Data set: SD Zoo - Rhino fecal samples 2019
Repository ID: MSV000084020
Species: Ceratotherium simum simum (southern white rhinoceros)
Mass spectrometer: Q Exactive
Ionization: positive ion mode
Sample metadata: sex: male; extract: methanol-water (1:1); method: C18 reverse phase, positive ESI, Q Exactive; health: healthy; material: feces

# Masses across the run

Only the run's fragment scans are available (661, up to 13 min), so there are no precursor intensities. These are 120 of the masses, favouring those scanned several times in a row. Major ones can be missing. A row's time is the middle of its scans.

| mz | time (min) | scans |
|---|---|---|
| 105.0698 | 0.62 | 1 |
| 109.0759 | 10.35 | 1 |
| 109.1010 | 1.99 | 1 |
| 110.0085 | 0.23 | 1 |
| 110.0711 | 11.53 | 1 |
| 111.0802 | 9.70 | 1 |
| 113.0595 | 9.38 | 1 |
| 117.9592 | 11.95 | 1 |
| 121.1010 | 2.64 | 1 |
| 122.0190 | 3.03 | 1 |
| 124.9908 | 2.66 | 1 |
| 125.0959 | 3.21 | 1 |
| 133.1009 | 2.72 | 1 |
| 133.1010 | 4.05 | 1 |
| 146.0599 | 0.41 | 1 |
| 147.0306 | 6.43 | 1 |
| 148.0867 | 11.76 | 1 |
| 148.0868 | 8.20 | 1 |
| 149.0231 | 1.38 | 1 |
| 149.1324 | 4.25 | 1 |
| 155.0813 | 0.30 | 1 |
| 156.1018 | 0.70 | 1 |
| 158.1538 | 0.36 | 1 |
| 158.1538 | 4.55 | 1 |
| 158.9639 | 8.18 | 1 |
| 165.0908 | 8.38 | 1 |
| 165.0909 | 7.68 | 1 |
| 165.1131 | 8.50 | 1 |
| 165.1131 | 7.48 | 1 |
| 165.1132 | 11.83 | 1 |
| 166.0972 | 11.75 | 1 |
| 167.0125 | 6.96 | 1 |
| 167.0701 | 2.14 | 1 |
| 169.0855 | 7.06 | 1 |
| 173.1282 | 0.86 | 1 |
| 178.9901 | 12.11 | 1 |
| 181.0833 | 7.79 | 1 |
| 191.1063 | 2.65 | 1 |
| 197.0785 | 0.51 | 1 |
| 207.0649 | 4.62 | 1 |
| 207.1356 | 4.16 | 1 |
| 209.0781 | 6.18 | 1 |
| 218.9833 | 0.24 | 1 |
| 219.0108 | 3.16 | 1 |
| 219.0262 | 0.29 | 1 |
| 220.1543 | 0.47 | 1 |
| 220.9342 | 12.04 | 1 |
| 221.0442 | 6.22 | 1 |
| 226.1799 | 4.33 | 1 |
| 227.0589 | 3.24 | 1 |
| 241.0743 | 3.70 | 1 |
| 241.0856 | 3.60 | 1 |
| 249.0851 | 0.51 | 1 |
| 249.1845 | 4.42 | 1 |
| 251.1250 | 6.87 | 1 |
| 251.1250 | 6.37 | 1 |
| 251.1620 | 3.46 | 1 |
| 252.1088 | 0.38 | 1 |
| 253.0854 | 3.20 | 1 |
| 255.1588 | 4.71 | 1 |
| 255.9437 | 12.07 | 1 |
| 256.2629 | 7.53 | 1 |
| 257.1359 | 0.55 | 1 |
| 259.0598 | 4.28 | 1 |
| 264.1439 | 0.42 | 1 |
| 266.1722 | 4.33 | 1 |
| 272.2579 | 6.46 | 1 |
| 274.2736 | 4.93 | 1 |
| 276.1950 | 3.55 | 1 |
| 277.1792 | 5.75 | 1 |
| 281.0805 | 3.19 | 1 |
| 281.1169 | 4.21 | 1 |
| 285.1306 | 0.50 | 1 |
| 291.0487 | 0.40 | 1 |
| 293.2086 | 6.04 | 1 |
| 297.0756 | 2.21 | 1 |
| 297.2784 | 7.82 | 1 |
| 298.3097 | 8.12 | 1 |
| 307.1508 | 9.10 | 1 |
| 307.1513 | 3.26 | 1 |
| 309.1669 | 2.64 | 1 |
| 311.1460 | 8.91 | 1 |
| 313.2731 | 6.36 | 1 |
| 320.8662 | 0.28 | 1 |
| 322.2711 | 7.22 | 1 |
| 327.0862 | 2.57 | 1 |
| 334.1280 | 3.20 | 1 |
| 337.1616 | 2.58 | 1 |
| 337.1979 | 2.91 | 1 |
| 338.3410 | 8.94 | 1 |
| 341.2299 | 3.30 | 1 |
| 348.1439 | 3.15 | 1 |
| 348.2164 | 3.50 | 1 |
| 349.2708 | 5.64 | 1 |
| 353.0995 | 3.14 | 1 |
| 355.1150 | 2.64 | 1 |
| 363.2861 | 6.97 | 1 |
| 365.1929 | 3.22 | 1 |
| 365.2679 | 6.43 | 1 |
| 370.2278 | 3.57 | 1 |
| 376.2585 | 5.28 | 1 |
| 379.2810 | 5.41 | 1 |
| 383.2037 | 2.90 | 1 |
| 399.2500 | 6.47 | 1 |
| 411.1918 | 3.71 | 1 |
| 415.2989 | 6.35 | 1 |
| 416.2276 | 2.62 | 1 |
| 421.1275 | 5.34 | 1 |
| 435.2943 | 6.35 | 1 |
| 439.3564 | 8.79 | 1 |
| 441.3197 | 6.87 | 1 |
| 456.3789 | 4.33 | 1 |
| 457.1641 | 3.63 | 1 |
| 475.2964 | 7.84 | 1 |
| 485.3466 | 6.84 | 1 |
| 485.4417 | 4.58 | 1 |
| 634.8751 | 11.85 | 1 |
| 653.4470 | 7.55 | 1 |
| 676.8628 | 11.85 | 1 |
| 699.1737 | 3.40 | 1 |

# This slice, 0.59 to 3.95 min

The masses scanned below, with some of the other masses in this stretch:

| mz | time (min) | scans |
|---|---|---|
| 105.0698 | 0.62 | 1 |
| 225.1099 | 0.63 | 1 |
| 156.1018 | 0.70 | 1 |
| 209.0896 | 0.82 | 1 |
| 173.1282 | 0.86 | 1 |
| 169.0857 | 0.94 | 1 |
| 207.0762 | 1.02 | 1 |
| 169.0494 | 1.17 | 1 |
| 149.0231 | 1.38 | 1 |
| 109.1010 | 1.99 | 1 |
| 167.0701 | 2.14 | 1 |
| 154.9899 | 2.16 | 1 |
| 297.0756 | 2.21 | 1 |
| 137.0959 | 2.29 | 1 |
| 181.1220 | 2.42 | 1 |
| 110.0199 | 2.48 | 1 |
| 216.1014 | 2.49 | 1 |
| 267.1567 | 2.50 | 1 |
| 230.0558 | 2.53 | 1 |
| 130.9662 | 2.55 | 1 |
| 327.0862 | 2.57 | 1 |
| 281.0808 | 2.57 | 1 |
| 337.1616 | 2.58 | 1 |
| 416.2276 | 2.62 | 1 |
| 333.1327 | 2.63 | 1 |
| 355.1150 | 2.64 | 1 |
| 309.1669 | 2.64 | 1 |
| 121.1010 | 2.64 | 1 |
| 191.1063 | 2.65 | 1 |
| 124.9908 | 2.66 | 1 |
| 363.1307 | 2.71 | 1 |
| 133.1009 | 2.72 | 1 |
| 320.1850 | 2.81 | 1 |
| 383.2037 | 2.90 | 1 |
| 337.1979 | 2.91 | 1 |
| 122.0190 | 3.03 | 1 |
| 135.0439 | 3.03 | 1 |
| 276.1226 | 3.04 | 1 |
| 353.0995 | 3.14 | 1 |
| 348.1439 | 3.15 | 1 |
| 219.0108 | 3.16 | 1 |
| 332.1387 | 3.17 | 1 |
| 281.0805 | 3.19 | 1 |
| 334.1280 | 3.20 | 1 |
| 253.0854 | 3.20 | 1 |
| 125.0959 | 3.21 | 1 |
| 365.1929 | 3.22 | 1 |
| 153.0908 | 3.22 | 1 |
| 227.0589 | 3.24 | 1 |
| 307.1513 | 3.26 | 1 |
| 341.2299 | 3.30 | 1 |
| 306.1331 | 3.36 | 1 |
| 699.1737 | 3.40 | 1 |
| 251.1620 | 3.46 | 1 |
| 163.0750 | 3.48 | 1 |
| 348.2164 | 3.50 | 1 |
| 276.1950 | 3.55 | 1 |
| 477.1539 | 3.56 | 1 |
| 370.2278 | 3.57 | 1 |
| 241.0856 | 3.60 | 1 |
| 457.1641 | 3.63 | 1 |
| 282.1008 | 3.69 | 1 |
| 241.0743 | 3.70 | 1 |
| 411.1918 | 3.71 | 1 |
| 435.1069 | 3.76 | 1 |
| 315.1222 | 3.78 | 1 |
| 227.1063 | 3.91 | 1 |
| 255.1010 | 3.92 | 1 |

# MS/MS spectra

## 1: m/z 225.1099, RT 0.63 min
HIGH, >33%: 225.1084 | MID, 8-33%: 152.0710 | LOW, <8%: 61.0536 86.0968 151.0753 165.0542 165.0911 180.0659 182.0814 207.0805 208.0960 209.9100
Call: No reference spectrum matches. No formula scored well. By mass alone: 151.0753 C9H11O2+, 86.0968 C5H12N+.

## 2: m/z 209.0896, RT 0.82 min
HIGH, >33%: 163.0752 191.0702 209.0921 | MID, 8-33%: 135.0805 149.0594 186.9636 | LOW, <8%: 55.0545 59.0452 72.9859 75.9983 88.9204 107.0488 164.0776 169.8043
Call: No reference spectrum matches. No formula scored well. By mass alone: 55.0545 C4H7+.

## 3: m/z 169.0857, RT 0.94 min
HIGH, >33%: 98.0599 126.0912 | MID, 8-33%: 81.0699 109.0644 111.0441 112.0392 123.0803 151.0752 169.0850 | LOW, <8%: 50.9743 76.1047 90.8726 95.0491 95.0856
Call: C9H13O3+; most likely C9H12O3 as [M+H]+. No structure assigned. Much of the strong signal is not assigned to this ion.

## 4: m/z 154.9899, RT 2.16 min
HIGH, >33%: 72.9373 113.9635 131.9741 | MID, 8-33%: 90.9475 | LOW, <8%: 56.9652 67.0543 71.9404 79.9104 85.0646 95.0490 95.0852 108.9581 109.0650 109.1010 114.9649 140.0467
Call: Likely inorganic or metal-containing ion. Estimated probability 0.80.

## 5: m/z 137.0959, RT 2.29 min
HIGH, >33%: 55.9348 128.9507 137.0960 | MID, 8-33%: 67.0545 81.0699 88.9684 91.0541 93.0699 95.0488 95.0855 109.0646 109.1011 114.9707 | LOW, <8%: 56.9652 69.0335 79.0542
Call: Composition C9H13O+; not identified further.

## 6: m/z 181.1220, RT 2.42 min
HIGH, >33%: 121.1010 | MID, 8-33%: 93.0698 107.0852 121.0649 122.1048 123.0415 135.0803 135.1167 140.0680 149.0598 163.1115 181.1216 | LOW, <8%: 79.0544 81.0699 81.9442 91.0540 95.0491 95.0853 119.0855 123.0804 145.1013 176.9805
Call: C11H17O2+; most likely C11H16O2 as [M+H]+. No structure assigned. Estimated probability 0.87.
Annotated peaks:
m/z 79.0544 C6H7+
m/z 81.0699 C6H9+
m/z 91.0540 C7H7+
m/z 93.0698 C7H9+
m/z 95.0491 C6H7O+
m/z 95.0853 C7H11+
m/z 107.0852 C8H11+
m/z 119.0855 C9H11+
m/z 121.0649 C8H9O+
m/z 121.1010 C9H13+
m/z 123.0804 C8H11O+
m/z 135.0803 C9H11O+
m/z 135.1167 C10H15+
m/z 145.1013 C11H13+
m/z 163.1115 C11H15O+
m/z 181.1216 C11H17O2+ precursor

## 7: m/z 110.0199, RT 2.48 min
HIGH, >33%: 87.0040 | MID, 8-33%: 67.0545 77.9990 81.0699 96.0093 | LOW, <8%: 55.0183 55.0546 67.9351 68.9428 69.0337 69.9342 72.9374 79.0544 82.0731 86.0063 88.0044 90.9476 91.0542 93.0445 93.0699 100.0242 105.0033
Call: Likely inorganic or metal-containing ion. A better scan would help confirm this. Estimated probability 0.90.

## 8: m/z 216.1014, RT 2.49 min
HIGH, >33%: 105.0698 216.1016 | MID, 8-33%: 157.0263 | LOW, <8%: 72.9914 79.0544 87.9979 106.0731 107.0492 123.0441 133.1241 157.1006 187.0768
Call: Ion formula probably C13H14NO2+. This ion alone may not settle the call. Estimated probability 0.83.
Annotated peaks:
m/z 105.0698 C8H9+
m/z 216.1016 C13H14NO2+ precursor

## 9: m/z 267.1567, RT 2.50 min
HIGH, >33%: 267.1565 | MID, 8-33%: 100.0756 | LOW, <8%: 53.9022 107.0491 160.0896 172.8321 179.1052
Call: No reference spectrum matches. No formula scored well. By mass alone: 100.0756 C5H10NO+.

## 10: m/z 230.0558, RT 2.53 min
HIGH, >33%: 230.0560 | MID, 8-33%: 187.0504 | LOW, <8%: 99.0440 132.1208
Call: C11H8N3O3+; most likely C11H7N3O3 as [M+H]+. No structure assigned. A better scan would help confirm this. Estimated probability 0.82.
Ranked candidates for C11H7N3O3 [M+H]+:
3-(2,4-dioxo-1H-quinazolin-6-yl)prop-2-ynamide, NC(=O)C#Cc1ccc2[nH]c(=O)[nH]c(=O)c2c1 0.30
1,7-dihydropyrimido[4,5-b]quinoline-2,4,6-trione, O=C1CC=Cc2nc3[nH]c(=O)[nH]c(=O)c3cc21 0.05
not listed 0.65
Annotated peaks:
m/z 187.0504 C10H7N2O2+
m/z 230.0560 C11H8N3O3+ precursor

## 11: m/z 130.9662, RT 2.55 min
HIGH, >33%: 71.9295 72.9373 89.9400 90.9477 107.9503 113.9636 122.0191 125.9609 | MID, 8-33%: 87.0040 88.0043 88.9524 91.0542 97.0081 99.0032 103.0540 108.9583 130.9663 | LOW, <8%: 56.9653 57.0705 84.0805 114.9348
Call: Probably not a sample metabolite as such: iron adduct ion, FeC2H5NO2+. Estimated probability 0.97.

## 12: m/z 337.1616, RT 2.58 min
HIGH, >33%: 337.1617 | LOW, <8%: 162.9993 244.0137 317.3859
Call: Ion formula probably C16H26NaO6+. This ion alone may not settle the call.

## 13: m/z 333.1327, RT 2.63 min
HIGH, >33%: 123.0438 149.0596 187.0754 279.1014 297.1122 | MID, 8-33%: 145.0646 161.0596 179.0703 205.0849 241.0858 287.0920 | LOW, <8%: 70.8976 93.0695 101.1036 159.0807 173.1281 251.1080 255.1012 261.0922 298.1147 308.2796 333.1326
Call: Composition C18H21O6+; not identified further. Estimated probability 1.00.
Annotated peaks:
m/z 123.0438 C7H7O2+
m/z 145.0646 C10H9O+
m/z 149.0596 C9H9O2+
m/z 159.0807 C11H11O+
m/z 161.0596 C10H9O2+
m/z 179.0703 C10H11O3+
m/z 187.0754 C12H11O2+
m/z 205.0849 C12H13O3+
m/z 241.0858 C15H13O3+
m/z 255.1012 C16H15O3+
m/z 279.1014 C18H15O3+
m/z 287.0920 C16H15O5+
m/z 297.1122 C18H17O4+
m/z 333.1326 C18H21O6+ precursor

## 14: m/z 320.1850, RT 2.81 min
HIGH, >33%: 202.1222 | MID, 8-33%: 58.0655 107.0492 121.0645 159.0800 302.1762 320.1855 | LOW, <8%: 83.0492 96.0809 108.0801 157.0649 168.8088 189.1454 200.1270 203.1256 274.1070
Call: C18H26NO4+; most likely C18H25NO4 as [M+H]+. No structure assigned. Estimated probability 0.84.
Annotated peaks:
m/z 58.0655 C3H8N+
m/z 83.0492 C5H7O+
m/z 96.0809 C6H10N+
m/z 107.0492 C7H7O+
m/z 121.0645 C8H9O+
m/z 157.0649 C11H9O+
m/z 159.0800 C11H11O+
m/z 200.1270 C10H18NO3+
m/z 202.1222 C13H16NO+
m/z 320.1855 C18H26NO4+ precursor

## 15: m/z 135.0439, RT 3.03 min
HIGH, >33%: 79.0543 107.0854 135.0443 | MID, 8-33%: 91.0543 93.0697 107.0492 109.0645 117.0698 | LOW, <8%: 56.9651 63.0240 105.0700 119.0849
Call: Composition C8H7O2+; not identified further.

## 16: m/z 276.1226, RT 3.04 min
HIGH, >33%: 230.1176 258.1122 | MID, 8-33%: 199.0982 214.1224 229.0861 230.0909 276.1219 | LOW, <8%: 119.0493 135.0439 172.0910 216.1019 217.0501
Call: Composition C15H18NO4+; not identified further. Estimated probability 1.00.
Annotated peaks:
m/z 119.0493 C8H7O+
m/z 135.0439 C8H7O2+
m/z 199.0982 C13H13NO+•
m/z 214.1224 C14H16NO+
m/z 216.1019 C13H14NO2+
m/z 217.0501 C12H9O4+
m/z 229.0861 C14H13O3+
m/z 230.1176 C14H16NO2+
m/z 258.1122 C15H16NO3+
m/z 276.1219 C15H18NO4+ precursor

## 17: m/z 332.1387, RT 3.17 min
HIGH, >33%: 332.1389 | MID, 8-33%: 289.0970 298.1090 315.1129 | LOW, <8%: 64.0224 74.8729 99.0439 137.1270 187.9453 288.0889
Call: Ion formula probably C20H18N3O2+. Estimated probability 0.71.
Annotated peaks:
m/z 99.0439 C5H7O2+
m/z 288.0889 C18H12N2O2+•
m/z 289.0970 C18H13N2O2+
m/z 298.1090 C20H14N2O+•
m/z 315.1129 C20H15N2O2+
m/z 332.1389 C20H18N3O2+ precursor

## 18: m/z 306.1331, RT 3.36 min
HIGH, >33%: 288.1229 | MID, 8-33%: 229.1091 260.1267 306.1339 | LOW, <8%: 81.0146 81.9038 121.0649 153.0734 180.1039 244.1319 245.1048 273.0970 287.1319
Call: C16H20NO5+; most likely C16H19NO5 as [M+H]+. No structure assigned. Estimated probability 0.86.
Annotated peaks:
m/z 121.0649 C8H9O+
m/z 229.1091 C14H15NO2+•
m/z 288.1229 C16H18NO4+
m/z 306.1339 C16H20NO5+ precursor

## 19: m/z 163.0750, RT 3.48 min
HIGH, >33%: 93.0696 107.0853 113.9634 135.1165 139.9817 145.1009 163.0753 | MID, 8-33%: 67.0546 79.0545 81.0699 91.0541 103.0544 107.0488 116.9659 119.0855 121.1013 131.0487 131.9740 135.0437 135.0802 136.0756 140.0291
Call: Ion formula probably C10H11O2+.

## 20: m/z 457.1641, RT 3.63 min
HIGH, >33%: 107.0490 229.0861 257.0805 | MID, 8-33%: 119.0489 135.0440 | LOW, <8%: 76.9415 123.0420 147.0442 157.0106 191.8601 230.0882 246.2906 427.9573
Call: Composition C28H25O6+; not identified further. Estimated probability 0.98.
Annotated peaks:
m/z 107.0490 C7H7O+
m/z 119.0489 C8H7O+
m/z 135.0440 C8H7O2+
m/z 147.0442 C9H7O2+
m/z 229.0861 C14H13O3+
m/z 257.0805 C15H13O4+

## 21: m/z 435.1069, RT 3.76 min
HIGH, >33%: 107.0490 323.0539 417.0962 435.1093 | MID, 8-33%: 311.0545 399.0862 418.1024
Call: Composition C24H19O8+; not identified further. Estimated probability 1.00.
Annotated peaks:
m/z 107.0490 C7H7O+
m/z 311.0545 C17H11O6+
m/z 323.0539 C18H11O6+
m/z 399.0862 C24H15O6+
m/z 417.0962 C24H17O7+
m/z 435.1093 C24H19O8+ precursor

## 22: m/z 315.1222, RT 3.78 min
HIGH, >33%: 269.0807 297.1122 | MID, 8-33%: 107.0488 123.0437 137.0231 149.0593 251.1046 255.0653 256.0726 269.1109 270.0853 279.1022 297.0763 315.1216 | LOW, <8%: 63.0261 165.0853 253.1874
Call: C18H19O5+; most likely C18H18O5 as [M+H]+. No structure assigned. Estimated probability 0.99. Class: 2-arylbenzofuran flavonoids.
Ranked candidates for C18H18O5 [M+H]+:
COc1cc(CCCO)cc2cc(-c3ccc(O)c(O)c3)oc12 0.45
COc1cc(CCCO)cc2cc(-c3cc(O)cc(O)c3)oc12 0.05
COc1cccc2cc(-c3c(CCCO)ccc(O)c3O)oc12 0.04
not listed 0.46
Annotated peaks:
m/z 107.0488 C7H7O+
m/z 123.0437 C7H7O2+
m/z 137.0231 C7H5O3+
m/z 149.0593 C9H9O2+
m/z 255.0653 C15H11O4+
m/z 269.0807 C16H13O4+
m/z 279.1022 C18H15O3+
m/z 297.1122 C18H17O4+
m/z 315.1216 C18H19O5+ precursor

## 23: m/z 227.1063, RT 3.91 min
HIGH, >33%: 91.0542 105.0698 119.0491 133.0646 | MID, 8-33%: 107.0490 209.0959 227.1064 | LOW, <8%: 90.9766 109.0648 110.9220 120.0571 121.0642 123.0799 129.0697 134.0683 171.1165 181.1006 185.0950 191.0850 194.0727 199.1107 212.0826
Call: Composition C15H15O2+; not identified further. Estimated probability 1.00. Class: Stilbenes.
Annotated peaks:
m/z 91.0542 C7H7+
m/z 105.0698 C8H9+
m/z 107.0490 C7H7O+
m/z 109.0648 C7H9O+
m/z 119.0491 C8H7O+
m/z 121.0642 C8H9O+
m/z 133.0646 C9H9O+
m/z 181.1006 C14H13+
m/z 191.0850 C15H11+
m/z 199.1107 C14H15O+
m/z 209.0959 C15H13O+
m/z 227.1064 C15H15O2+ precursor

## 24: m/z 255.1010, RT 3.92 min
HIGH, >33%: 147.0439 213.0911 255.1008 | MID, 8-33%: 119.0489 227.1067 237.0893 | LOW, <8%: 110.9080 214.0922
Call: Composition C16H15O3+; not identified further. Estimated probability 1.00.
Ranked candidates for C16H14O3 [M+H]+:
3-(4-methoxyphenyl)-5-methyl-3H-1-benzofuran-2-one, COc1ccc(C2C(=O)Oc3ccc(C)cc32)cc1 0.06
3-(2-hydroxy-5-methylphenyl)-5-methyl-3H-1-benzofuran-2-one, Cc1ccc(O)c(C2C(=O)Oc3ccc(C)cc32)c1 0.04
not listed 0.90
Annotated peaks:
m/z 119.0489 C8H7O+
m/z 147.0439 C9H7O2+
m/z 213.0911 C14H13O2+
m/z 227.1067 C15H15O2+
m/z 255.1008 C16H15O3+ precursor

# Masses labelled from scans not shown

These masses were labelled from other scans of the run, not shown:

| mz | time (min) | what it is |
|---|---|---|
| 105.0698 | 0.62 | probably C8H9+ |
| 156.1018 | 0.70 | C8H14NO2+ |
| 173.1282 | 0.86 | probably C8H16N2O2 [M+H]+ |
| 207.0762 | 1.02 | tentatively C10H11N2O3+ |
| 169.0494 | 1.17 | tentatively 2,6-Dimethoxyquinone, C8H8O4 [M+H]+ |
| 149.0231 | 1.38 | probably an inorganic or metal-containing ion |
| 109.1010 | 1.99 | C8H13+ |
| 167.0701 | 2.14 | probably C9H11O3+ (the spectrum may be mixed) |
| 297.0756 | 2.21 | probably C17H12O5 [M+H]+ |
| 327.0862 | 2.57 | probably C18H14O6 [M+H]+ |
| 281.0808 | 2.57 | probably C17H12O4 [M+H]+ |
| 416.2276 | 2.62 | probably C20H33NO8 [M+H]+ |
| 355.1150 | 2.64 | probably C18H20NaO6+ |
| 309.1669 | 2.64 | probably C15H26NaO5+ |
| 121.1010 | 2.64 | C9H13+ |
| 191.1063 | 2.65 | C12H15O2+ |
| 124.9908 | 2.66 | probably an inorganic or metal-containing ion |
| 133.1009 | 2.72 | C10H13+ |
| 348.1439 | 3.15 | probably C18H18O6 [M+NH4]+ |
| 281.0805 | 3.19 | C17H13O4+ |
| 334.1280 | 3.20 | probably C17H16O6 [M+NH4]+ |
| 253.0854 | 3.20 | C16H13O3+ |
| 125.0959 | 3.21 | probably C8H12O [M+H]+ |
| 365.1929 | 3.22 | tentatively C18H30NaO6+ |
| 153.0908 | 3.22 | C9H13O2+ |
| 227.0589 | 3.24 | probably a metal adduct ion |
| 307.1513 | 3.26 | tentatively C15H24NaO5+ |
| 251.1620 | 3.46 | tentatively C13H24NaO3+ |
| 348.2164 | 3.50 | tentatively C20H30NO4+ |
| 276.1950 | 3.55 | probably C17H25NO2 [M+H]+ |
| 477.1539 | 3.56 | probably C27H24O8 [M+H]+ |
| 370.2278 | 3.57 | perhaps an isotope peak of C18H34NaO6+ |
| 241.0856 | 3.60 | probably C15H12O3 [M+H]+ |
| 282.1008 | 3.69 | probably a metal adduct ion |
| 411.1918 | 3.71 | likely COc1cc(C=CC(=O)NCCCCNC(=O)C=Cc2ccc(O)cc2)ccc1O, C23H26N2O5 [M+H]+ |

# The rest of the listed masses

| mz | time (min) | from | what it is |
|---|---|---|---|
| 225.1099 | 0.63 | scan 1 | unlabelled |
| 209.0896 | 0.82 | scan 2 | unlabelled |
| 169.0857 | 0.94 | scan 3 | probably C9H12O3 [M+H]+ (the spectrum may be mixed) |
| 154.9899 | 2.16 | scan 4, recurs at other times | probably an inorganic or metal-containing ion (perhaps background, or a peak's tail) |
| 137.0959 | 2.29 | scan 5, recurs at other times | probably C9H13O+ (perhaps background, or a peak's tail) |
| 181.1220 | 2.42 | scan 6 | probably C11H16O2 [M+H]+ |
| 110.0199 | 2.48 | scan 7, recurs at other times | probably an inorganic or metal-containing ion (perhaps background, or a peak's tail) |
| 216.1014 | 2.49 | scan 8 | tentatively C13H14NO2+ |
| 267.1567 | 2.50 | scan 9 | unlabelled |
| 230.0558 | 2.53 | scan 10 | probably C11H7N3O3 [M+H]+ |
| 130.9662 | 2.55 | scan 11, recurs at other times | probably an iron adduct ion (perhaps background, or a peak's tail) |
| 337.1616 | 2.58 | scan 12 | tentatively C16H26NaO6+ |
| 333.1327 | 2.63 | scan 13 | C18H21O6+ |
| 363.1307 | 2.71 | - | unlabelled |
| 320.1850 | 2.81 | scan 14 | probably C18H25NO4 [M+H]+ |
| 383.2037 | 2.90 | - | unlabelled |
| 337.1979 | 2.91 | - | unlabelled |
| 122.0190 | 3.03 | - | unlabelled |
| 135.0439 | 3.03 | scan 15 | probably C8H7O2+ |
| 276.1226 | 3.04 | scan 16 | C15H18NO4+ |
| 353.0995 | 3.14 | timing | probably [M+Na]+ of the molecule that gives 348.1439 (C18H18O6) |
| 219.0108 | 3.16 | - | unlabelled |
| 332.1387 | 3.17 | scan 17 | tentatively C20H18N3O2+ |
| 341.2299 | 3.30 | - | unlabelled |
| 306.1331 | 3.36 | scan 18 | probably C16H19NO5 [M+H]+ |
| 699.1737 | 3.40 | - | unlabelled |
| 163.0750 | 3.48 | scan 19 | tentatively C10H11O2+ |
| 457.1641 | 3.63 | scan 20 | C28H25O6+ |
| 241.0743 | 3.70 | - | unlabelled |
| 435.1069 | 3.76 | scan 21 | C24H19O8+ |
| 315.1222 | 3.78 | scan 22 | probably C18H18O5 [M+H]+ |
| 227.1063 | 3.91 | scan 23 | C15H15O2+ |
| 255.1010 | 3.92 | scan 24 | C16H15O3+ |

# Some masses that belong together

- At 3.15 min, 2 masses probably come from one molecule, C18H18O6: 348.1439 [M+NH4]+ and 353.0995 [M+Na]+.